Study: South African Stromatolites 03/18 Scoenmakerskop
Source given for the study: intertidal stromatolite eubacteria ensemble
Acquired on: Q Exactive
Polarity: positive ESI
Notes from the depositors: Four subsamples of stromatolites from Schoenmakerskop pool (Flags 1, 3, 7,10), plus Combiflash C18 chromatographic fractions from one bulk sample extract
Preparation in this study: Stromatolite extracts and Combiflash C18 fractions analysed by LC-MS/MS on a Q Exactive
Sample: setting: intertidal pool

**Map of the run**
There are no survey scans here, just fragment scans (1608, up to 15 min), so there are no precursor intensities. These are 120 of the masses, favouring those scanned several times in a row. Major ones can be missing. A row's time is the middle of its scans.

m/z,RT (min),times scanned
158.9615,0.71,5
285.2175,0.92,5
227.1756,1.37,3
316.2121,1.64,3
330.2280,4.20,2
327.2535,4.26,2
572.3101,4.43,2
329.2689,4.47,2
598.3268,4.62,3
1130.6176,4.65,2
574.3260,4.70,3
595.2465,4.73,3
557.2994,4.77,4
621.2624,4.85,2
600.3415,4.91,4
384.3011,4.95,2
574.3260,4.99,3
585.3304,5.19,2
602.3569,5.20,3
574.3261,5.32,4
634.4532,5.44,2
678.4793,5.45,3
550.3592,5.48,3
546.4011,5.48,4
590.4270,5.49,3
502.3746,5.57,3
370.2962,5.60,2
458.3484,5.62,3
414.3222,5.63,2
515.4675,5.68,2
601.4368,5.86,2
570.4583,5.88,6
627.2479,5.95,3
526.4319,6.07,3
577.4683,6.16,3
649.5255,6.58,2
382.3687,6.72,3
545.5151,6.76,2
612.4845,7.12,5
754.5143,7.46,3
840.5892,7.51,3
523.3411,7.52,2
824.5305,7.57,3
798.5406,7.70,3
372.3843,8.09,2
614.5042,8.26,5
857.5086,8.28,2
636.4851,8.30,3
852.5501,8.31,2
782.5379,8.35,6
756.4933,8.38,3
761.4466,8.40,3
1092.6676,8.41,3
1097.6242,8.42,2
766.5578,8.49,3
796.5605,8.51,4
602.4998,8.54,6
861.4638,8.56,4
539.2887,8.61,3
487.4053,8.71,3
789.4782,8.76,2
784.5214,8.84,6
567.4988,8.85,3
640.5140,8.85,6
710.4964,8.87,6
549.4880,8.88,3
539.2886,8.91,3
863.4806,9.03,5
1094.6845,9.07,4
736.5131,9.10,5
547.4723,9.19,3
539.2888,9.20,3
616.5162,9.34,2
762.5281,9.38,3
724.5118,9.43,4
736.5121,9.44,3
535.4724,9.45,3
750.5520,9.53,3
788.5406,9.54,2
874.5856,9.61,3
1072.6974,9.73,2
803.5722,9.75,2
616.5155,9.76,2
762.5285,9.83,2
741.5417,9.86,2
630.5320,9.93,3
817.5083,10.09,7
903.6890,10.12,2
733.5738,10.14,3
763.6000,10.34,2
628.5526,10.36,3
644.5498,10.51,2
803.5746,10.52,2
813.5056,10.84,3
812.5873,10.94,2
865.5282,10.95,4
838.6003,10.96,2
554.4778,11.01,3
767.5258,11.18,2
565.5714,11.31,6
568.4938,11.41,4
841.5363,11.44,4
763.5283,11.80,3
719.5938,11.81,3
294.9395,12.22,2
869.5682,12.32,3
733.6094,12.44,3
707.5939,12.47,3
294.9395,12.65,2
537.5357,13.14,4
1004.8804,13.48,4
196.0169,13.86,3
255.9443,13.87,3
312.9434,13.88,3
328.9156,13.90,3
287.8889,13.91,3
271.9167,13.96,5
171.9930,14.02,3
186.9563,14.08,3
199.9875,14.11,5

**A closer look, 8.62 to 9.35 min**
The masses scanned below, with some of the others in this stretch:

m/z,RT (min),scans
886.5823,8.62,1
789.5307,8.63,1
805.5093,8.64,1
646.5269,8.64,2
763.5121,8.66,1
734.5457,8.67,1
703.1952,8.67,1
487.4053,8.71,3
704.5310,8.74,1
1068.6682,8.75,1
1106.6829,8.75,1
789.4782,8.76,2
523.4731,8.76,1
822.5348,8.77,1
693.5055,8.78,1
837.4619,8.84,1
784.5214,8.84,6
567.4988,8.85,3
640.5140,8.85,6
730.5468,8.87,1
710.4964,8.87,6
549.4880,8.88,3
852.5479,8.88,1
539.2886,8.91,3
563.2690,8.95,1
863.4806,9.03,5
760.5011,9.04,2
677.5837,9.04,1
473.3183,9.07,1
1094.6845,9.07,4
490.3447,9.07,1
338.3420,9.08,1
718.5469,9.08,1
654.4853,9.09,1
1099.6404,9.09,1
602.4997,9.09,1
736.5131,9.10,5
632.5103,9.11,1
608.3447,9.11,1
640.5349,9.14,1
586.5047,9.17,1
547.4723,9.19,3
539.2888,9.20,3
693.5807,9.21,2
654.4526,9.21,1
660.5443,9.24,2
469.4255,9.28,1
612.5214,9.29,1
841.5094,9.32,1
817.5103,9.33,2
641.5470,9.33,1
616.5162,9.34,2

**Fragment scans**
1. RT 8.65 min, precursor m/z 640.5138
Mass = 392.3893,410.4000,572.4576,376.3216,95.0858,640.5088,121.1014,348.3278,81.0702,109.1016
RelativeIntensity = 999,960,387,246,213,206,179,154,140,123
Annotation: Ion formula probably C37H70NO7+.
Assigned peaks:
640.5088 = precursor
410.4000 = C26H52NO2+
392.3893 = C26H50NO+
376.3216 = C24H42NO2+
348.3278 = C23H42NO+
121.1014 = C9H13+
109.1016 = C8H13+
95.0858 = C7H11+
81.0702 = C6H9+

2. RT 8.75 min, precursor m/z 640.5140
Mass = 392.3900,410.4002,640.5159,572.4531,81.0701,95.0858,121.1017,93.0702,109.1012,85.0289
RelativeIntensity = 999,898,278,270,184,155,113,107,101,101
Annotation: Ion formula probably C37H70NO7+.
Assigned peaks:
640.5159 = precursor
572.4531 = C32H62NO7+ (C5H8 lost)
410.4002 = C26H52NO2+
392.3900 = C26H50NO+
121.1017 = C9H13+
109.1012 = C8H13+
95.0858 = C7H11+
93.0702 = C7H9+
85.0289 = C4H5O2+
81.0701 = C6H9+

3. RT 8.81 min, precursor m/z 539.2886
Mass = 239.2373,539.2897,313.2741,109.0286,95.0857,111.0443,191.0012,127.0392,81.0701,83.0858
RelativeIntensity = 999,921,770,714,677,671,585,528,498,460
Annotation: Ion formula probably C25H47O10S+. Another ion of the same compound would help confirm this.
Assigned peaks:
539.2897 = precursor
313.2741 = C19H37O3+
239.2373 = C16H31O+
191.0012 = C6H7O5S+
127.0392 = C6H7O3+
111.0443 = C6H7O2+
109.0286 = C6H5O2+
95.0857 = C7H11+
83.0858 = C6H11+
81.0701 = C6H9+

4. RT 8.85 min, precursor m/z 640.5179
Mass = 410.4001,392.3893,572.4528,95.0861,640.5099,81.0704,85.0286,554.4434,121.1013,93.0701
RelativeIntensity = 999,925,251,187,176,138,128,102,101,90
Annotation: Ion formula probably C37H70NO7+.
Assigned peaks:
640.5099 = precursor
572.4528 = C32H62NO7+ (C5H8 lost)
554.4434 = C32H60NO6+ (C5H10O lost)
410.4001 = C26H52NO2+
392.3893 = C26H50NO+
121.1013 = C9H13+
95.0861 = C7H11+
93.0701 = C7H9+
85.0286 = C4H5O2+
81.0704 = C6H9+

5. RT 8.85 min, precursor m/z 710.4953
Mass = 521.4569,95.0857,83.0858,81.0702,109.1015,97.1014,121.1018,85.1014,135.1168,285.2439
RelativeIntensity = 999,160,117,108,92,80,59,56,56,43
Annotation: PG 30:1, C36H69O10P, [M+NH4]+; phosphatidylglycerol (or its isomer BMP) by its class-specific fragments.
Assigned peaks:
521.4569 = C33H61O4+
285.2439 = C17H33O3+
135.1168 = C10H15+
121.1018 = C9H13+
109.1015 = C8H13+
97.1014 = C7H13+
95.0857 = C7H11+
85.1014 = C6H13+
83.0858 = C6H11+
81.0702 = C6H9+

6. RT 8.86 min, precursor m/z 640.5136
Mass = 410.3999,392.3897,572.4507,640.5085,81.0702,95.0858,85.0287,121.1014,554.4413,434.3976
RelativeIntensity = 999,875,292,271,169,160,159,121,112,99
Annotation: Ion formula probably C37H70NO7+.
Assigned peaks:
640.5085 = precursor
572.4507 = C32H62NO7+ (C5H8 lost)
554.4413 = C32H60NO6+ (C5H10O lost)
410.3999 = C26H52NO2+
392.3897 = C26H50NO+
121.1014 = C9H13+
95.0858 = C7H11+
85.0287 = C4H5O2+
81.0702 = C6H9+

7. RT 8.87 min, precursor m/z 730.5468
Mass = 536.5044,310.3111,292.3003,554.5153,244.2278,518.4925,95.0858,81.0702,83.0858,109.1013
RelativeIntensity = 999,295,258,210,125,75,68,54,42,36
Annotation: Ion C40H76NO10+, likely [M+H]+ of C40H75NO10; structure open.
Assigned peaks:
554.5153 = C34H68NO4+ (C6H8O6 lost)
536.5044 = C34H66NO3+ (C6H10O7 lost)
518.4925 = C34H64NO2+
310.3111 = C20H40NO+
292.3003 = C20H38N+
244.2278 = C14H30NO2+
95.0858 = C7H11+
83.0858 = C6H11+
81.0702 = C6H9+
Ranked candidates for C40H75NO10 [M+H]+:
CCCCCCC=CCCCCCCCCCC(O)C(COC1OC(C(=O)O)C(O)C(O)C1O)NC(=O)C(O)CCCCCCCCCCCC, p=45%
none of these, p=55%

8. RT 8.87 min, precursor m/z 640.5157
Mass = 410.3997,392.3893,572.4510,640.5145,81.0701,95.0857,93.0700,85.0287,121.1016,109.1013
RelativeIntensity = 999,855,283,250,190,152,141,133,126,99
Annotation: Ion formula probably C37H70NO7+.
Assigned peaks:
640.5145 = precursor
572.4510 = C32H62NO7+ (C5H8 lost)
410.3997 = C26H52NO2+
392.3893 = C26H50NO+
121.1016 = C9H13+
109.1013 = C8H13+
95.0857 = C7H11+
93.0700 = C7H9+
85.0287 = C4H5O2+
81.0701 = C6H9+

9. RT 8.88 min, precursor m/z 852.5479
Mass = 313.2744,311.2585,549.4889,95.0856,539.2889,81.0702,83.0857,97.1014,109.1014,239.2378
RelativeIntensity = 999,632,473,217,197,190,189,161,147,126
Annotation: By mass alone: 109.1014 C8H13+, 97.1014 C7H13+, 95.0856 C7H11+, 83.0857 C6H11+, 81.0702 C6H9+.

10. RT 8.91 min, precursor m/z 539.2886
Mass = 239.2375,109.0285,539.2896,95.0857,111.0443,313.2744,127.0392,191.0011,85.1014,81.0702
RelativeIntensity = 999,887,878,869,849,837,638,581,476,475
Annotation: Ion formula probably C25H47O10S+. Another ion of the same compound would help confirm this.
Assigned peaks:
539.2896 = precursor
313.2744 = C19H37O3+
239.2375 = C16H31O+
191.0011 = C6H7O5S+
127.0392 = C6H7O3+
111.0443 = C6H7O2+
109.0285 = C6H5O2+
95.0857 = C7H11+
85.1014 = C6H13+
81.0702 = C6H9+

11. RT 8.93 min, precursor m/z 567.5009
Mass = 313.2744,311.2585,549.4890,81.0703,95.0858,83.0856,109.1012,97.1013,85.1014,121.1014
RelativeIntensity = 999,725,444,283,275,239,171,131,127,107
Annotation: Ion formula probably C35H67O5+.
Assigned peaks:
549.4890 = C35H65O4+ (H2O lost)
313.2744 = C19H37O3+
311.2585 = C19H35O3+
121.1014 = C9H13+
109.1012 = C8H13+
97.1013 = C7H13+
95.0858 = C7H11+
85.1014 = C6H13+
83.0856 = C6H11+
81.0703 = C6H9+

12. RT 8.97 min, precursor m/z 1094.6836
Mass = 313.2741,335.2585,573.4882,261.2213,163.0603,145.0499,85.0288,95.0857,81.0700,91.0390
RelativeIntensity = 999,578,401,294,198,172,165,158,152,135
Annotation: By mass alone: 145.0499 C6H9O4+, 95.0857 C7H11+, 91.0390 C3H7O3+, 85.0288 C4H5O2+, 81.0700 C6H9+.

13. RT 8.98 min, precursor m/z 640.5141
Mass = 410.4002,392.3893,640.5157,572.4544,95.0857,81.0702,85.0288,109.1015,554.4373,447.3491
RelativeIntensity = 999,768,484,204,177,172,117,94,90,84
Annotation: Ion formula probably C37H70NO7+.
Assigned peaks:
640.5157 = precursor
572.4544 = C32H62NO7+ (C5H8 lost)
410.4002 = C26H52NO2+
392.3893 = C26H50NO+
109.1015 = C8H13+
95.0857 = C7H11+
85.0288 = C4H5O2+
81.0702 = C6H9+

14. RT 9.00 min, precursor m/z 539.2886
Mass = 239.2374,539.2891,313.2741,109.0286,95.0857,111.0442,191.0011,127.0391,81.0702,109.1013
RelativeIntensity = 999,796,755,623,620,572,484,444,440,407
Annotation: Ion formula probably C25H47O10S+. Another ion of the same compound would help confirm this.
Assigned peaks:
539.2891 = precursor
313.2741 = C19H37O3+
239.2374 = C16H31O+
191.0011 = C6H7O5S+
127.0391 = C6H7O3+
111.0442 = C6H7O2+
109.1013 = C8H13+
109.0286 = C6H5O2+
95.0857 = C7H11+
81.0702 = C6H9+

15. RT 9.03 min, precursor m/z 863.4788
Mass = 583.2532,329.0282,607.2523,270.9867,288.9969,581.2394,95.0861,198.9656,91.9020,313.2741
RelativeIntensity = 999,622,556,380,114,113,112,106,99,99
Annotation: By mass alone: 95.0861 C7H11+.

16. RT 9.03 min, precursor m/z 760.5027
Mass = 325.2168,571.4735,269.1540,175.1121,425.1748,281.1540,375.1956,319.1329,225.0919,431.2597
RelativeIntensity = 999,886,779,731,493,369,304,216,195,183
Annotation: Unknown.

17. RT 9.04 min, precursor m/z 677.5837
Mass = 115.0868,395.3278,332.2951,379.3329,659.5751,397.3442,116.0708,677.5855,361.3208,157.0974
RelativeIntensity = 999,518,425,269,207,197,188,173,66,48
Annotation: Ion C41H77N2O5+, likely [M+H]+ of C41H76N2O5; structure open.
Assigned peaks:
677.5855 = precursor
659.5751 = C41H75N2O4+ (H2O lost)
397.3442 = C23H45N2O3+
395.3278 = C23H43N2O3+
379.3329 = C23H43N2O2+
361.3208 = C23H41N2O+
332.2951 = C22H38NO+
157.0974 = C7H13N2O2+
116.0708 = C5H10NO2+
115.0868 = C5H11N2O+
Ranked candidates for C41H76N2O5 [M+H]+:
CCCCCC=CCC=CCCCCCCCC(=O)OC(CCCCCCCCC)CCCCCCCC(=O)NC(CCCN)C(=O)O, p=21%
CCCCCCCC=CCC=CCCCCCCCCCCCCCC(=O)OC(CCC)CCCCCC(=O)NC(CCCN)C(=O)O, p=5%
CCCCCC=CCC=CCCCCCCCCCCCC(=O)OC(CCCCCC)CCCCCCC(=O)NC(CCCN)C(=O)O, p=4%
CCCCCCC=CCC=CCCCCCCCCCC(=O)OC(CCCCCCC)CCCCCCC(=O)NC(CCCN)C(=O)O, p=4%
none of these, p=66%

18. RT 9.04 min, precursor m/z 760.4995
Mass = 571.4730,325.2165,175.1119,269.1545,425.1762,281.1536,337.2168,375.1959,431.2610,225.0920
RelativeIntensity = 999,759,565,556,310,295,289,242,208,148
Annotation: No confident match or formula.

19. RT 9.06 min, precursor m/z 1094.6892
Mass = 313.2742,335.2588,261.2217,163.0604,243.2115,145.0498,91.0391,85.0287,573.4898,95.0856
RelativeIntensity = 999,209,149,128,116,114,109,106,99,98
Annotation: By mass alone: 163.0604 C6H11O5+, 145.0498 C6H9O4+, 95.0856 C7H11+, 91.0391 C3H7O3+, 85.0287 C4H5O2+.

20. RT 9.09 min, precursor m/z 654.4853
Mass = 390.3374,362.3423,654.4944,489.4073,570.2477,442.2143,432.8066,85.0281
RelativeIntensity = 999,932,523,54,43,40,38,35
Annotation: Candidate ion formulas, none certain: C37H69NO6P+ 0.33.

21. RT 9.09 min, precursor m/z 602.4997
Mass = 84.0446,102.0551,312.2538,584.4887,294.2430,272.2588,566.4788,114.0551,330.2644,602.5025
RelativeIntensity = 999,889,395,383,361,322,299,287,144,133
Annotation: Ion C34H68NO7+, likely [M+H]+ of C34H67NO7; structure open.
Assigned peaks:
602.5025 = precursor
584.4887 = C34H66NO6+ (H2O lost)
566.4788 = C34H64NO5+ (2 H2O lost)
330.2644 = C18H36NO4+
312.2538 = C18H34NO3+
294.2430 = C18H32NO2+
272.2588 = C16H34NO2+
114.0551 = C5H8NO2+
102.0551 = C4H8NO2+
84.0446 = C4H6NO+

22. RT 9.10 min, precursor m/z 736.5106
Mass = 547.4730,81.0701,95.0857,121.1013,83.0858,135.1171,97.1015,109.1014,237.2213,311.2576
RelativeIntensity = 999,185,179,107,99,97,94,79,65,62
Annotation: Level 3: PG 32:2 | C38H71O10P | [M+NH4]+.
Assigned peaks:
547.4730 = C35H63O4+
311.2576 = C19H35O3+
237.2213 = C16H29O+
135.1171 = C10H15+
121.1013 = C9H13+
109.1014 = C8H13+
97.1015 = C7H13+
95.0857 = C7H11+
83.0858 = C6H11+
81.0701 = C6H9+

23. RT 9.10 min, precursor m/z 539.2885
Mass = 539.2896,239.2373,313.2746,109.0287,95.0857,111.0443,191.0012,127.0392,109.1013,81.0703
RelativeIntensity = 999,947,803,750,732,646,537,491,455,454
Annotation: Ion formula probably C25H47O10S+. Another ion of the same compound would help confirm this.
Assigned peaks:
539.2896 = precursor
313.2746 = C19H37O3+
239.2373 = C16H31O+
191.0012 = C6H7O5S+
127.0392 = C6H7O3+
111.0443 = C6H7O2+
109.1013 = C8H13+
109.0287 = C6H5O2+
95.0857 = C7H11+
81.0703 = C6H9+

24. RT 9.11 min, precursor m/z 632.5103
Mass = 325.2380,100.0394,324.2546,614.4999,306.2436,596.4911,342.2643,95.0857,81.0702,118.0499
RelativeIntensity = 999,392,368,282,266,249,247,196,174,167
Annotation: Ion C35H70NO8+, likely [M+H]+ of C35H69NO8; structure open.
Assigned peaks:
614.4999 = C35H68NO7+ (H2O lost)
596.4911 = C35H66NO6+ (2 H2O lost)
342.2643 = C19H36NO4+
325.2380 = C19H33O4+
324.2546 = C19H34NO3+
306.2436 = C19H32NO2+
118.0499 = C4H8NO3+
100.0394 = C4H6NO2+
95.0857 = C7H11+
81.0702 = C6H9+

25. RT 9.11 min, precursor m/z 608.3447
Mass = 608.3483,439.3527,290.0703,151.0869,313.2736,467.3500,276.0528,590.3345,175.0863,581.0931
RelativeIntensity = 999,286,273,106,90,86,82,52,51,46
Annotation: Mass differences fit H2O to 590.3345. By mass alone: 151.0869 C8H11N2O+.

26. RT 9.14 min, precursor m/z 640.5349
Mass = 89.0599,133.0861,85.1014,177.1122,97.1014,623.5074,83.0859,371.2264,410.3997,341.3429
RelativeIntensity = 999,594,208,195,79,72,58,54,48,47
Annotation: Tentatively CCCCCCCCCCCCCCCCCCOCCOCCOCCOCCOCCOCCOCCOCCO or a related isomer (C34H70O9, [M+NH4]+).
Assigned peaks:
623.5074 = C34H71O9+ (NH3 lost)
371.2264 = C16H35O9+
341.3429 = C22H45O2+
97.1014 = C7H13+
85.1014 = C6H13+
83.0859 = C6H11+

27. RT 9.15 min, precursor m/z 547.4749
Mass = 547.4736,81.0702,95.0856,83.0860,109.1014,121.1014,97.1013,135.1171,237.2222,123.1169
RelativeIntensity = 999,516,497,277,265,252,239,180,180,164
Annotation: Ion formula probably C35H63O4+.
Assigned peaks:
547.4736 = precursor
237.2222 = C16H29O+
135.1171 = C10H15+
123.1169 = C9H15+
121.1014 = C9H13+
109.1014 = C8H13+
97.1013 = C7H13+
95.0856 = C7H11+
83.0860 = C6H11+
81.0702 = C6H9+

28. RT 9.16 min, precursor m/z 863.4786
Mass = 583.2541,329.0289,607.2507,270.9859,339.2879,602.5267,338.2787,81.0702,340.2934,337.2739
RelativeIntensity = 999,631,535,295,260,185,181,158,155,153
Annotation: By mass alone: 81.0702 C6H9+.

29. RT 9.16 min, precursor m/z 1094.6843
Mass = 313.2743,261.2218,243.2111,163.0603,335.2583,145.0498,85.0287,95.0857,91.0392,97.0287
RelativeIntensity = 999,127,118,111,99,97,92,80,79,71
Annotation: By mass alone: 97.0287 C5H5O2+, 95.0857 C7H11+, 91.0392 C3H7O3+, 85.0287 C4H5O2+.

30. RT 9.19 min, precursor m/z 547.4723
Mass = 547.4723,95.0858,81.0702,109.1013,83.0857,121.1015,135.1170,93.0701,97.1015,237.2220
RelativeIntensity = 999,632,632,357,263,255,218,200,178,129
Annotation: Ion formula probably C35H63O4+.
Assigned peaks:
547.4723 = precursor
237.2220 = C16H29O+
135.1170 = C10H15+
121.1015 = C9H13+
109.1013 = C8H13+
97.1015 = C7H13+
95.0858 = C7H11+
93.0701 = C7H9+
83.0857 = C6H11+
81.0702 = C6H9+

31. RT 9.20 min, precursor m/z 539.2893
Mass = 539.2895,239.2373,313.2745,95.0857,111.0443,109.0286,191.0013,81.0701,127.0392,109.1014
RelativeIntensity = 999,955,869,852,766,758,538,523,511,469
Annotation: Ion formula probably C25H47O10S+. Another ion of the same compound would help confirm this.
Assigned peaks:
539.2895 = precursor
313.2745 = C19H37O3+
239.2373 = C16H31O+
191.0013 = C6H7O5S+
127.0392 = C6H7O3+
111.0443 = C6H7O2+
109.1014 = C8H13+
109.0286 = C6H5O2+
95.0857 = C7H11+
81.0701 = C6H9+

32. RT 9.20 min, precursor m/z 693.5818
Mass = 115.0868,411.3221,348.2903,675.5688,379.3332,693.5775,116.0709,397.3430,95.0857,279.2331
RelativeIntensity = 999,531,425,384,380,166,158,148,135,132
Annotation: By mass alone: 116.0709 C5H10NO2+, 115.0868 C5H11N2O+, 95.0857 C7H11+.

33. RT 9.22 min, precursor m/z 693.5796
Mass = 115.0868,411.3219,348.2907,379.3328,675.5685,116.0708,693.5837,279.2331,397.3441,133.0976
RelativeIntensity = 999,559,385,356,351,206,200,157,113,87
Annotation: Mass differences fit H2O to 675.5685. Candidate ion formulas, none certain: C41H77N2O6+ 0.64. The first would be C41H76N2O6 as [M+H]+. Assuming C41H77N2O6+: assigned ions: 675.5685 C41H75N2O5+, 411.3219 C23H43N2O4+, 397.3441 C23H45N2O3+, 379.3328 C23H43N2O2+, 348.2907 C22H38NO2+, 279.2331 C18H31O2+, 133.0976 C5H13N2O2+, 116.0708 C5H10NO2+, 115.0868 C5H11N2O+.

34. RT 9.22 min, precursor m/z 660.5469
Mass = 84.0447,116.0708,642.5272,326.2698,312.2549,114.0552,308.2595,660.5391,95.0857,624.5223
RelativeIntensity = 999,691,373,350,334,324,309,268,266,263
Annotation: By mass alone: 116.0708 C5H10NO2+, 114.0552 C5H8NO2+, 95.0857 C7H11+, 84.0447 C4H6NO+. Commonly read as 84.0447 (glutamate or glutamine fragment), though other structures fit.

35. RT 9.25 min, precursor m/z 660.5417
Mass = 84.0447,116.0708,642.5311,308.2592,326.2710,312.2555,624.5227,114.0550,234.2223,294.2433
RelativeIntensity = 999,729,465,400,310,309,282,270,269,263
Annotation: Best formula C37H73NO8 as [M+H]+; not identified further.
Assigned peaks:
642.5311 = C37H72NO7+ (H2O lost)
624.5227 = C37H70NO6+ (2 H2O lost)
308.2592 = C19H34NO2+
294.2433 = C18H32NO2+
234.2223 = C16H28N+
116.0708 = C5H10NO2+
114.0550 = C5H8NO2+
84.0447 = C4H6NO+

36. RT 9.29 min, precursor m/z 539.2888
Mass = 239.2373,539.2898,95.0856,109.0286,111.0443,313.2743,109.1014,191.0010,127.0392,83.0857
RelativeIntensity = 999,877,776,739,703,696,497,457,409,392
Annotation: By mass alone: 127.0392 C6H7O3+, 111.0443 C6H7O2+, 109.1014 C8H13+, 109.0286 C6H5O2+, 95.0856 C7H11+, 83.0857 C6H11+. Candidate ion formulas, none certain: C25H47O10S+ 0.13.

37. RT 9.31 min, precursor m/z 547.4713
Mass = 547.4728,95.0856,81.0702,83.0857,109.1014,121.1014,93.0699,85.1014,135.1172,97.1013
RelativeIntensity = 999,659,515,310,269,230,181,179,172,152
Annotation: Ion formula probably C35H63O4+.
Assigned peaks:
547.4728 = precursor
135.1172 = C10H15+
121.1014 = C9H13+
109.1014 = C8H13+
97.1013 = C7H13+
95.0856 = C7H11+
93.0699 = C7H9+
85.1014 = C6H13+
83.0857 = C6H11+
81.0702 = C6H9+

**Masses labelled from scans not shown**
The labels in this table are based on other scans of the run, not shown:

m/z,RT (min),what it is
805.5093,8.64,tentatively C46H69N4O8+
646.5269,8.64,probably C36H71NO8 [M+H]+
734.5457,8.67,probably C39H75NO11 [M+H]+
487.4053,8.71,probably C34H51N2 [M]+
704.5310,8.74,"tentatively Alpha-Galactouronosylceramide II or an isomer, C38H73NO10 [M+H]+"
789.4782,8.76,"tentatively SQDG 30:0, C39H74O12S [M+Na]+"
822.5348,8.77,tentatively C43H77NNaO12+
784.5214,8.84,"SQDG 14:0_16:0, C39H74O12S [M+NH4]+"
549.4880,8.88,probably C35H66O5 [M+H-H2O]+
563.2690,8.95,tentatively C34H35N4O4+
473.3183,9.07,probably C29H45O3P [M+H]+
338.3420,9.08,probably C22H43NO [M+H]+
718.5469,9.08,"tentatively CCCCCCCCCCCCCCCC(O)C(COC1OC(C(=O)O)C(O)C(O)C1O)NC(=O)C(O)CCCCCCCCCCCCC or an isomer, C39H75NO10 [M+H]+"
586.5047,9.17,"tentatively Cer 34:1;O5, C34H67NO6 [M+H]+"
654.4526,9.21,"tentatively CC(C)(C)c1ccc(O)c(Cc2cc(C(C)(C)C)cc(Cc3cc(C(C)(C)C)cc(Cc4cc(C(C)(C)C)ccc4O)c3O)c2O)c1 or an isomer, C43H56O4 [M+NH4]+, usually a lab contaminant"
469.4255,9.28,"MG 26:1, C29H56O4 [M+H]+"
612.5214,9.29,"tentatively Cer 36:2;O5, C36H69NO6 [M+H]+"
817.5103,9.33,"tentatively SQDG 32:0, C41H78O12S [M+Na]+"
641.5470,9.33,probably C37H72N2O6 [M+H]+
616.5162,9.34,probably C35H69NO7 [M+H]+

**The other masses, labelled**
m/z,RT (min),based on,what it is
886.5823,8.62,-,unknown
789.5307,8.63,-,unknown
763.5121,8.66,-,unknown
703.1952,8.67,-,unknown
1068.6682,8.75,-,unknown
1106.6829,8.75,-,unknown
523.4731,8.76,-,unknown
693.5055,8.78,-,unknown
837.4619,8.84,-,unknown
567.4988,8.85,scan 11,tentatively C35H67O5+
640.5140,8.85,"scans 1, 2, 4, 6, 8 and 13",tentatively C37H70NO7+
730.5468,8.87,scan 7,probably C40H75NO10 [M+H]+
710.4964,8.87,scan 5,"PG 30:1 or its isomer BMP, C36H69O10P [M+NH4]+"
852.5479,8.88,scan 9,unknown
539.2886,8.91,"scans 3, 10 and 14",tentatively C25H47O10S+
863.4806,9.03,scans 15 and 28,unknown
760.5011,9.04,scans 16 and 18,unknown
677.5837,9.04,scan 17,probably C41H76N2O5 [M+H]+
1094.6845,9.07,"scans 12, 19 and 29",unknown
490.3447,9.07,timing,probably [M+NH4]+ of the molecule that gives 473.3183 (C29H45O3P)
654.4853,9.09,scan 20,unknown
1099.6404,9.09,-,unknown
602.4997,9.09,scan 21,probably C34H67NO7 [M+H]+
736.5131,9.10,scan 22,"PG 32:2 or its isomer BMP, C38H71O10P [M+NH4]+"
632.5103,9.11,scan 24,probably C35H69NO8 [M+H]+
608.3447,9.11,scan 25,unknown
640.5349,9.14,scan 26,"tentatively CCCCCCCCCCCCCCCCCCOCCOCCOCCOCCOCCOCCOCCOCCO or an isomer, C34H70O9 [M+NH4]+, usually a lab contaminant"
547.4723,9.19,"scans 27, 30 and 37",tentatively C35H63O4+
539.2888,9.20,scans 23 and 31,tentatively C25H47O10S+
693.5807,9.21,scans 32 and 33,unknown
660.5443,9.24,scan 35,probably C37H73NO8 [M+H]+
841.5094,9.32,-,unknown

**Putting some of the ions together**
- At 9.07 min, 2 masses probably come from one molecule, C29H45O3P: 473.3183 [M+H]+ and 490.3447 [M+NH4]+.